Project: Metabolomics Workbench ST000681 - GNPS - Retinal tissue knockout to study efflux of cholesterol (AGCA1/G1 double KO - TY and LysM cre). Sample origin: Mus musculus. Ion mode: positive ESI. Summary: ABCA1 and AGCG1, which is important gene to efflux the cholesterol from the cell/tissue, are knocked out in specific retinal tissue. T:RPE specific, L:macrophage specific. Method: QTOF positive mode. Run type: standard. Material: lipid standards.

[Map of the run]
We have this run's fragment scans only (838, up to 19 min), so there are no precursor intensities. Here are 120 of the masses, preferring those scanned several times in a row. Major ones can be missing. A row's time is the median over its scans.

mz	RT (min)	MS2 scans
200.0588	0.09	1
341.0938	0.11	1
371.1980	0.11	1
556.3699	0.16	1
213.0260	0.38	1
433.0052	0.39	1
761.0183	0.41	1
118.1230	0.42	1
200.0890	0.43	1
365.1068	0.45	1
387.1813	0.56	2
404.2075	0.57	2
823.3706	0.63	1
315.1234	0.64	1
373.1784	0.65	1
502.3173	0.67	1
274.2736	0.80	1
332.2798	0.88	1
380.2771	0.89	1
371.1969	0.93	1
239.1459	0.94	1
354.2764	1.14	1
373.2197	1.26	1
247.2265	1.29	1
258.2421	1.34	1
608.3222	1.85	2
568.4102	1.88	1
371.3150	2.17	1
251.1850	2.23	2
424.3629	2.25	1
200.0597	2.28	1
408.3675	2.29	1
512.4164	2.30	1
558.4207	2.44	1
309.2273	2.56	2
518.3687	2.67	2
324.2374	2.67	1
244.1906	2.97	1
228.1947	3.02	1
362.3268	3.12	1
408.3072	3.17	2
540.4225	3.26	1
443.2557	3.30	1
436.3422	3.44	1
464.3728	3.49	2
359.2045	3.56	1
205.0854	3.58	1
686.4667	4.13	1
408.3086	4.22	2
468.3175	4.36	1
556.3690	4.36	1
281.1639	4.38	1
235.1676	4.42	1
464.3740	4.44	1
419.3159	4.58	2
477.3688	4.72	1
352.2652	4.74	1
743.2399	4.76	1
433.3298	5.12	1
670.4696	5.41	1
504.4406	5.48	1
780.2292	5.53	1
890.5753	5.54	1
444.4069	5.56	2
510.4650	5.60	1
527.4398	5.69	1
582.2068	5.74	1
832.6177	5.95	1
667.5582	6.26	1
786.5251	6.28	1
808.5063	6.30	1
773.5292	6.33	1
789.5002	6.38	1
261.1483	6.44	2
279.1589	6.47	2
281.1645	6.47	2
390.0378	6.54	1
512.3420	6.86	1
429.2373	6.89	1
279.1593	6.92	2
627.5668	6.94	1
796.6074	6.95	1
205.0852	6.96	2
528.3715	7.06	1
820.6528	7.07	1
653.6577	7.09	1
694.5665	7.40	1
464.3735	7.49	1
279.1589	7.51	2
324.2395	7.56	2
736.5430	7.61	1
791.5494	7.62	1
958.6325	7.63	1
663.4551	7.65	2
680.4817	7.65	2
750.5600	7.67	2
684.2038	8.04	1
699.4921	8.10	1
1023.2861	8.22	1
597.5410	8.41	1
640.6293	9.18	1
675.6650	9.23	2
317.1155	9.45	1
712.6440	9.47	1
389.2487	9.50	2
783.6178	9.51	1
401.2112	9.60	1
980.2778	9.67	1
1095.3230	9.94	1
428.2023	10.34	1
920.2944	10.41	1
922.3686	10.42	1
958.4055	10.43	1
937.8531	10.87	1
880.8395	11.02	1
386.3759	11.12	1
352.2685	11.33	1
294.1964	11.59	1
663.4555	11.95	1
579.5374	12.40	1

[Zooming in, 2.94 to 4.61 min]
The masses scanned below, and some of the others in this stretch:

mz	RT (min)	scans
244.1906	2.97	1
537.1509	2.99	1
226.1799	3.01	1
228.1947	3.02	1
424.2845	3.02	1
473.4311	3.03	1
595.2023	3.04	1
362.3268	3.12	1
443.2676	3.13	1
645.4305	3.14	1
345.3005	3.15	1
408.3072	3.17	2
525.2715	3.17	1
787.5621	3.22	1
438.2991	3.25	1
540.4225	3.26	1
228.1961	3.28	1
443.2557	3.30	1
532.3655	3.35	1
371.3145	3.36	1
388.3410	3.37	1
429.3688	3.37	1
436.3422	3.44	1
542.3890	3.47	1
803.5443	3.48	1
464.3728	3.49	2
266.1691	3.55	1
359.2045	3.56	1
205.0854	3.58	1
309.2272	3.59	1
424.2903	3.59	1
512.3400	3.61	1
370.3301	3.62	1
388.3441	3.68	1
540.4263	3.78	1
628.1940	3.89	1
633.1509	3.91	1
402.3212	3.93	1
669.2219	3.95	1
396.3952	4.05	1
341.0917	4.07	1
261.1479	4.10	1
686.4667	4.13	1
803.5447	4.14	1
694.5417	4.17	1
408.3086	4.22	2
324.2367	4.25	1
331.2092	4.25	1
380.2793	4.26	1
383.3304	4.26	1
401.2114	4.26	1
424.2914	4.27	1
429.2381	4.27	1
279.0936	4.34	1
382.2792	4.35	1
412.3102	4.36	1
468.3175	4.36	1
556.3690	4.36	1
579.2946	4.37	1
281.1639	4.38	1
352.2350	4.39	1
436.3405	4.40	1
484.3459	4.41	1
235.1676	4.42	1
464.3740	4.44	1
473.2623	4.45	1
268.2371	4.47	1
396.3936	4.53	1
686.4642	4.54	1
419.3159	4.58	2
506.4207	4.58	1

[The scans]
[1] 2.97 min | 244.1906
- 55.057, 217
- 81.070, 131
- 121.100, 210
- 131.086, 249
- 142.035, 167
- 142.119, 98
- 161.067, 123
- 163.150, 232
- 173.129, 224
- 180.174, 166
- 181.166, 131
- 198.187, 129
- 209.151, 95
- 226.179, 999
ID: Ion C13H26NO3+, likely [M+H]+ of C13H25NO3; structure open. Confidence 0.96.
Fragment ions: 226.179 C13H24NO2+ | 180.174 C12H22N+ | 131.086 C10H11+ | 121.100 C9H13+ | 81.070 C6H9+
Ranked candidates for C13H25NO3 [M+H]+: N-Undecanoylglycine, CCCCCCCCCCC(=O)NCC(=O)O (0.42) | something else (0.58)

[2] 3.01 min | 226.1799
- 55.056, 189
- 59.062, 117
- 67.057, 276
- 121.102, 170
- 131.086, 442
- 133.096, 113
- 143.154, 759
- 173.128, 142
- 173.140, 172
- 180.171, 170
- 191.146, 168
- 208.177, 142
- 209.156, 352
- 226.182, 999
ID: Appears at about the same time as scan 1, and the two masses fit one molecule, C13H25NO3, as [M+H]+ there and [M+H-H2O]+ here. Going by this scan only: Unassigned.

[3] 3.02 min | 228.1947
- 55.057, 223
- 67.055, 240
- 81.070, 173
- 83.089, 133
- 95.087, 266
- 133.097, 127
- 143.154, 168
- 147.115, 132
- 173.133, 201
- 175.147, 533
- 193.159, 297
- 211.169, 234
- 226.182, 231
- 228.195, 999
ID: The ion is C13H26NO2+.

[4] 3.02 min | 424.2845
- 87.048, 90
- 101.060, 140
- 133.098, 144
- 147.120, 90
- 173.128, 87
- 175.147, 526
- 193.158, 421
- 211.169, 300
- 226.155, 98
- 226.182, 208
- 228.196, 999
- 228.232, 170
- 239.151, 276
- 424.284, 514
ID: Ion formula probably C27H38NO3+. Confidence 0.81.
Fragment ions: 424.284 C27H38NO3+ (precursor) | 228.232 C14H30NO+ | 228.196 C13H26NO2+ | 211.169 C13H23O2+ | 193.158 C13H21O+ | 175.147 C13H19+ | 101.060 C5H9O2+

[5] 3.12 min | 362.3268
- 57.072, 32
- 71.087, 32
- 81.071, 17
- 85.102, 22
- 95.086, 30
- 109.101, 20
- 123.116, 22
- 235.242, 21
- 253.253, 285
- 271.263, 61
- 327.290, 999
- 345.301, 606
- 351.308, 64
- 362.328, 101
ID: Probably MG 17:0, C20H40O4, as [M+NH4]+. Confidence 0.83.
Fragment ions: 362.328 C20H44NO4+ (precursor) | 345.301 C20H41O4+ | 327.290 C20H39O3+ | 271.263 C17H35O2+ | 253.253 C17H33O+

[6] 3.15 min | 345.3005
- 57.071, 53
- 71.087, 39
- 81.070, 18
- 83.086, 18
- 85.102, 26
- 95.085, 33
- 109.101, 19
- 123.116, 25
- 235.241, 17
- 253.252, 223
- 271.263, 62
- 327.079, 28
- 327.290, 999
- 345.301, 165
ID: Comes out with scan 5, and the two masses fit one molecule, C20H40O4, as [M+NH4]+ there and [M+H]+ here. That would make the ion C20H41O4+.
Fragment ions: 345.301 C20H41O4+ (precursor) | 327.290 C20H39O3+ | 271.263 C17H35O2+ | 253.252 C17H33O+

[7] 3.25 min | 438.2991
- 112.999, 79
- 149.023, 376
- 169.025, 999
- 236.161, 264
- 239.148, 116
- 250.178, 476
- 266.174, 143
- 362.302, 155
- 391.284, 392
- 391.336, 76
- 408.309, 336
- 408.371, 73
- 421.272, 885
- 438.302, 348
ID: Neutral losses: NH3 to 421.272. Candidate ion formulas, none certain: C21H45NO6P+ 0.38; C26H41NNaO3+ 0.11.

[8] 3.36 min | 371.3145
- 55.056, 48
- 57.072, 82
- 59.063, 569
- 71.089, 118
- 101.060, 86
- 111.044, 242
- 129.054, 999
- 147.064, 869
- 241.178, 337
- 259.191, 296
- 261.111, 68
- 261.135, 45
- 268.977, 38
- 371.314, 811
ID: Ion C22H43O4+, likely [M+H]+ of C22H42O4; structure open. Confidence 0.97.
Fragment ions: 371.314 C22H43O4+ (precursor) | 259.191 C14H27O4+ | 241.178 C14H25O3+ | 147.064 C6H11O4+ | 129.054 C6H9O3+ | 111.044 C6H7O2+ | 101.060 C5H9O2+

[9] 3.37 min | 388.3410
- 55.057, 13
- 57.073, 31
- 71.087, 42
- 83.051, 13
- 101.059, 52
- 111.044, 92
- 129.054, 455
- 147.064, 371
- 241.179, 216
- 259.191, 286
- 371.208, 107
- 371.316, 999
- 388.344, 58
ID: Comes out with scan 8, and the two masses fit one molecule, C22H42O4, as [M+H]+ there and [M+NH4]+ here. The ion is then C22H46NO4+.
Fragment ions: 388.344 C22H46NO4+ (precursor) | 371.316 C22H43O4+ | 259.191 C14H27O4+ | 147.064 C6H11O4+ | 129.054 C6H9O3+ | 111.044 C6H7O2+ | 101.059 C5H9O2+

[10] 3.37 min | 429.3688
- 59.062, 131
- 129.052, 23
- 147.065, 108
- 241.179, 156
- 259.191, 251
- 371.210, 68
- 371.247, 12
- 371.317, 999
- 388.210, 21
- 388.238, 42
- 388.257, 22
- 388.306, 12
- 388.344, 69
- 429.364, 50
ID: The ion is C24H49N2O4+. Another ion of the same compound would help confirm this. Confidence 0.97.
Fragment ions: 429.364 C24H49N2O4+ (precursor) | 388.344 C22H46NO4+ | 371.317 C22H43O4+ | 259.191 C14H27O4+ | 241.179 C14H25O3+ | 147.065 C6H11O4+ | 59.062 C2H7N2+

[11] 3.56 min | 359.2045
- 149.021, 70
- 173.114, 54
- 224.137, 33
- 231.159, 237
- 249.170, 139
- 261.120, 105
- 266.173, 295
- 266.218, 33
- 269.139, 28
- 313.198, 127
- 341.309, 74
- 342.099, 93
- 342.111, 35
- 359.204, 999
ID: Ion formula probably C16H32NaO7+. Another ion of the same compound would help confirm this. Confidence 0.78.
Fragment ions: 359.204 C16H32NaO7+ (precursor) | 313.198 C15H30NaO5+ | 249.170 C12H25O5+ | 231.159 C12H23O4+

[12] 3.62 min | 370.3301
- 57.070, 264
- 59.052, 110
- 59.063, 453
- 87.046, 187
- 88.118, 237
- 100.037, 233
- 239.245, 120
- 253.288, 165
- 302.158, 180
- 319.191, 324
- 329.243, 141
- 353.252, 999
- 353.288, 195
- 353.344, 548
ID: Small ions: 57.070 C4H9+.

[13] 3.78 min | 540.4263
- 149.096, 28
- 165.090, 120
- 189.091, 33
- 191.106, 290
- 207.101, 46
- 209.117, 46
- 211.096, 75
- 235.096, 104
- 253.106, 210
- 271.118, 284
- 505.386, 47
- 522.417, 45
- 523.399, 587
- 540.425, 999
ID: Ion formula probably C31H58NO6+. Confidence 0.69.
Fragment ions: 540.425 C31H58NO6+ (precursor) | 523.399 C31H55O6+ | 522.417 C31H56NO5+ | 505.386 C31H53O5+ | 271.118 C13H19O6+ | 253.106 C13H17O5+ | 235.096 C13H15O4+ | 211.096 C11H15O4+ | 209.117 C12H17O3+ | 207.101 C12H15O3+ | 191.106 C12H15O2+ | 189.091 C12H13O2+ | 165.090 C10H13O2+ | 149.096 C10H13O+

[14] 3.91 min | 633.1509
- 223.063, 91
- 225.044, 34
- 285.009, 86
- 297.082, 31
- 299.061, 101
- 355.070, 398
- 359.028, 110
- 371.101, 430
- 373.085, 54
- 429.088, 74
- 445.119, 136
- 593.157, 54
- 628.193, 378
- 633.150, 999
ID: Reads as siloxane background ion. Confidence 0.95.

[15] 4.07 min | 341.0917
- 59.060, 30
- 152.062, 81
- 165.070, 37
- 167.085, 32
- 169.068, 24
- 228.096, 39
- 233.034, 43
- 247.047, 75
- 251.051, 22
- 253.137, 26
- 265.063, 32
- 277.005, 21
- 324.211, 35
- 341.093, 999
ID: Small ions: 59.060 C2H7N2+. Candidate ion formulas, none certain: C13H17N4O5S+ 0.27.

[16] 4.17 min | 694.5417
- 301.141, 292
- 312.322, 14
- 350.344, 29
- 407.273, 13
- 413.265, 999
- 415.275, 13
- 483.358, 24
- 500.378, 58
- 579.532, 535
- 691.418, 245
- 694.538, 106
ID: Ion C37H77NO8P+, likely [M+NH4]+ of C37H73O8P; structure open. Confidence 0.92. Class: Glycerophospholipids.
Fragment ions: 694.538 C37H77NO8P+ (precursor) | 413.265 C19H42O7P+

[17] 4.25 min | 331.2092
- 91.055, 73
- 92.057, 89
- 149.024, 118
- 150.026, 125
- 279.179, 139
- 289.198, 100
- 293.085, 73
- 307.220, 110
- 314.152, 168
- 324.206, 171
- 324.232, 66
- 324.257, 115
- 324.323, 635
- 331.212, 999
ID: Neutral losses: C2H2O to 289.198. Small ions: 91.055 C7H7+.

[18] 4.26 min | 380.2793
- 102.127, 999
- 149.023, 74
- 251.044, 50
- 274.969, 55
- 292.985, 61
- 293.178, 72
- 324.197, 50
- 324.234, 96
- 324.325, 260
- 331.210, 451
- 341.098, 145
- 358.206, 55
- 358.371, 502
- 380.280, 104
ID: Ion formula probably C22H38NO4+. Much of the strong signal is not assigned to this ion.

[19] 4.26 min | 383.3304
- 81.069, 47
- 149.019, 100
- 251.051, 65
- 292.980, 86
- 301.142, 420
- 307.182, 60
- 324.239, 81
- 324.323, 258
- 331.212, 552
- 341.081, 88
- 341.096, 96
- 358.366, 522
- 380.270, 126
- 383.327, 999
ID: Ion formula probably C27H43O+. This spectrum alone may not be enough to confirm it. Much of the strong signal is not assigned to this ion.

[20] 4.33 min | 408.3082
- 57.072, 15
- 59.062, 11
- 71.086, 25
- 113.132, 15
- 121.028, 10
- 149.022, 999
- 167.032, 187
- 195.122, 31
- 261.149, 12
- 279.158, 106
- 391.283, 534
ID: Ion C24H42NO4+, likely [M+NH4]+ of C24H38O4; structure open. Confidence 0.87.
Fragment ions: 391.283 C24H39O4+ | 279.158 C16H23O4+ | 149.022 C8H5O3+

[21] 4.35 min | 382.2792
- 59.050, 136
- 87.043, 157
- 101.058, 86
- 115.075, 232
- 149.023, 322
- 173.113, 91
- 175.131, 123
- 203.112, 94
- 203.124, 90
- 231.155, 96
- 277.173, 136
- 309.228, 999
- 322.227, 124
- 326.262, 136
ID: Small ions: 87.043 C4H7O2+, 59.050 C3H7O+.

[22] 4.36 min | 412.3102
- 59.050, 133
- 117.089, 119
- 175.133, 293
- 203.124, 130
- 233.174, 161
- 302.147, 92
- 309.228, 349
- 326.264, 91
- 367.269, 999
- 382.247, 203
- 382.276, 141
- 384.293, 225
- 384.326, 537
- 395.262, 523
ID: Small ions: 59.050 C3H7O+.

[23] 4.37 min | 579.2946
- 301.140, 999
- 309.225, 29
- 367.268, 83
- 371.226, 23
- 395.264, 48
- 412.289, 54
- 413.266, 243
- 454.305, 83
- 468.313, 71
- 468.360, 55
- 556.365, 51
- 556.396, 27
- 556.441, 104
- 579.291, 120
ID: Ion formula probably C32H44NaO8+. A better scan would help confirm this. Confidence 0.72.

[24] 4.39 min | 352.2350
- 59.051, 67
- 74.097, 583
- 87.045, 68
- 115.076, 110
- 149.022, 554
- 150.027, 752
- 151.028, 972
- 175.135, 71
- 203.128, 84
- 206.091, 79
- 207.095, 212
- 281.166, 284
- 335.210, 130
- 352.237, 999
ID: Small ions: 115.076 C6H11O2+, 87.045 C4H7O2+, 74.097 C4H12N+.

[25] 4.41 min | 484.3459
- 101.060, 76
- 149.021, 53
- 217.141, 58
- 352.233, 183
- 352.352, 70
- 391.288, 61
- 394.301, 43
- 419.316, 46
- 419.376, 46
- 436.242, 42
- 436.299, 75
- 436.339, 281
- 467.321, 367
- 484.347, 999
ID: Neutral losses: CH4S to 436.339.

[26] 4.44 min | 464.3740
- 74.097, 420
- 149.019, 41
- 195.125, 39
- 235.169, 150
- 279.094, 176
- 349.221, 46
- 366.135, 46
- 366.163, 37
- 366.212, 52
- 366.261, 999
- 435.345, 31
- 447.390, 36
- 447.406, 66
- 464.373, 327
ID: Candidate ion formulas, none certain: C28H50NO4+ 0.62. The first would be C28H49NO4 as [M+H]+. Under C28H50NO4+: assigned ions: 366.261 C21H36NO4+, 235.169 C15H23O2+, 74.097 C4H12N+.

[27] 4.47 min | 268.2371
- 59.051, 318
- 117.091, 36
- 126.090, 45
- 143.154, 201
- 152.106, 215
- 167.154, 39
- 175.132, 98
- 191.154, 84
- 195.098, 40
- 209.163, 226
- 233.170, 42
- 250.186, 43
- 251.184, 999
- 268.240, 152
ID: Neutral losses: C3H9N to 209.163. Small ions: 143.154 C8H19N2+.

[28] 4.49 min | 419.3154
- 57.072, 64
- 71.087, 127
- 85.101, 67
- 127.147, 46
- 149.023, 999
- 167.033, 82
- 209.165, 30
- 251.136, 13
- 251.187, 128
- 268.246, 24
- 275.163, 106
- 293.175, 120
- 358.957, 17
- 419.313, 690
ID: [M+H]+ of C26H42O4; probably Diisononyl phthalate, CC(C)CCCCCCOC(=O)c1ccccc1C(=O)OCCCCCCC(C)C or a near isomer. Confidence 0.75.
Fragment ions: 419.313 C26H43O4+ (precursor) | 293.175 C17H25O4+ | 275.163 C17H23O3+ | 167.033 C8H7O4+ | 149.023 C8H5O3+ | 127.147 C9H19+ | 85.101 C6H13+

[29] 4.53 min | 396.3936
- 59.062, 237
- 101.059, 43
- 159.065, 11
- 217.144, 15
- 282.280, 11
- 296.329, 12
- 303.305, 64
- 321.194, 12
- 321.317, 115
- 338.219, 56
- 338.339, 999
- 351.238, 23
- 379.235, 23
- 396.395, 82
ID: Candidate ion formulas, none certain: C24H50N3O+ 0.29.

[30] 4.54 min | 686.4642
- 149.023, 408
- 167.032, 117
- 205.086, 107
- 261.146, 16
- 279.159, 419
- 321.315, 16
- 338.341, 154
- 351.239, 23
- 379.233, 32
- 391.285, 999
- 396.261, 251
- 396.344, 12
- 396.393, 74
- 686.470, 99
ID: Candidate ion formulas, none certain: C40H64NO8+ 0.27.

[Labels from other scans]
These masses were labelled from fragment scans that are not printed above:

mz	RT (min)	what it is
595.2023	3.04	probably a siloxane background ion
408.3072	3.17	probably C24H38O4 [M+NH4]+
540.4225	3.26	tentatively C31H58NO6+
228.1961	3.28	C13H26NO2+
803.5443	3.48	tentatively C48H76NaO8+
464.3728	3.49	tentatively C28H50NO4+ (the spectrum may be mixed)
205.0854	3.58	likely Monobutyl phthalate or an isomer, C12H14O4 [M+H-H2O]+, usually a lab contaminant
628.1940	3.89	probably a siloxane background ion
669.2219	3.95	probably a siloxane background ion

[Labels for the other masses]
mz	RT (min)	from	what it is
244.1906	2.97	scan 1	probably C13H25NO3 [M+H]+
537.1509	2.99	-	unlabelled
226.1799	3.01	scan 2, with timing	probably [M+H-H2O]+ of the molecule that gives 244.1906 (C13H25NO3)
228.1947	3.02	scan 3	probably C13H26NO2+
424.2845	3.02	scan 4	tentatively C27H38NO3+
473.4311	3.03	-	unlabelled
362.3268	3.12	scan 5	likely MG 17:0, C20H40O4 [M+NH4]+
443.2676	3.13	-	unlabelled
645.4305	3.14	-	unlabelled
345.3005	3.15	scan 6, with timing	probably [M+H]+ of the molecule that gives 362.3268 (likely MG 17:0)
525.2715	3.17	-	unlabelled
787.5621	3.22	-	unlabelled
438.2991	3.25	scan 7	unlabelled
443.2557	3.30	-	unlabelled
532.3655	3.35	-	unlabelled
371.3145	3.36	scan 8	probably C22H42O4 [M+H]+
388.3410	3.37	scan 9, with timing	probably [M+NH4]+ of the molecule that gives 371.3145 (C22H42O4)
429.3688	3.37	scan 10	probably C24H49N2O4+
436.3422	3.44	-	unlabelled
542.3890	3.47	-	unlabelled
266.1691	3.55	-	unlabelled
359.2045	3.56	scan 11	tentatively C16H32NaO7+
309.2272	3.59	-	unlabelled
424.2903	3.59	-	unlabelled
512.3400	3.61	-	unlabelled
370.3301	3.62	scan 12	unlabelled
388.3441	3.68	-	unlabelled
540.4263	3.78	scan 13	tentatively C31H58NO6+
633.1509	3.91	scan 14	probably a siloxane background ion
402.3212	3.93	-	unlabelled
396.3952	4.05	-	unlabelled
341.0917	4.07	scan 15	unlabelled
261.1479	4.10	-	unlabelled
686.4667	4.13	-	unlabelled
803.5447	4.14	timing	probably [2M+Na]+ of the molecule that gives 408.3086 (C24H38O4)
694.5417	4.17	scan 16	probably C37H73O8P [M+NH4]+
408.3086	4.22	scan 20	probably C24H38O4 [M+NH4]+
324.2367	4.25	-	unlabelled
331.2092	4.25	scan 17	unlabelled
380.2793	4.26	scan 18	tentatively C22H38NO4+ (the spectrum may be mixed)
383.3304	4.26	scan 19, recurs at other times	tentatively C27H43O+ (the spectrum may be mixed) (perhaps background, or a peak's tail)
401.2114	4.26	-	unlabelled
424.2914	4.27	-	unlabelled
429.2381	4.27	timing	probably [M+K]+ of the molecule that gives 408.3086 (C24H38O4)
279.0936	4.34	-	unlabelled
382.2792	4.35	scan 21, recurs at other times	unlabelled (perhaps background, or a peak's tail)
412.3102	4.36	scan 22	unlabelled
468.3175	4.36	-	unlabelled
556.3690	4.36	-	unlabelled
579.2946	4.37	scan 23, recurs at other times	tentatively C32H44NaO8+ (perhaps background, or a peak's tail)
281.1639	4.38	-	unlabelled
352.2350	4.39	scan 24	unlabelled
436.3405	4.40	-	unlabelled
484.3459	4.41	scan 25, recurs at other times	unlabelled (perhaps background, or a peak's tail)
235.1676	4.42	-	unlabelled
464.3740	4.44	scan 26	unlabelled
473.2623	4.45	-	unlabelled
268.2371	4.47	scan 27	unlabelled
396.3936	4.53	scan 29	unlabelled
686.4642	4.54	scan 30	unlabelled
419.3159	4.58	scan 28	likely Diisononyl phthalate or an isomer, C26H42O4 [M+H]+, usually a lab contaminant
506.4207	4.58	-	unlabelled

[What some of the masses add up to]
- At 2.97 min, 2 masses probably come from one molecule, C13H25NO3: 244.1906 [M+H]+ and 226.1799 [M+H-H2O]+.
- At 3.12 min, 2 masses probably come from one molecule, likely MG 17:0 (C20H40O4): 362.3268 [M+NH4]+ and 345.3005 [M+H]+.
- At 3.36 min, 2 masses probably come from one molecule, C22H42O4: 371.3145 [M+H]+ and 388.3410 [M+NH4]+.
- At 4.22 min, 3 masses probably come from one molecule, C24H38O4: 408.3086 [M+NH4]+, 429.2381 [M+K]+ and 803.5447 [2M+Na]+.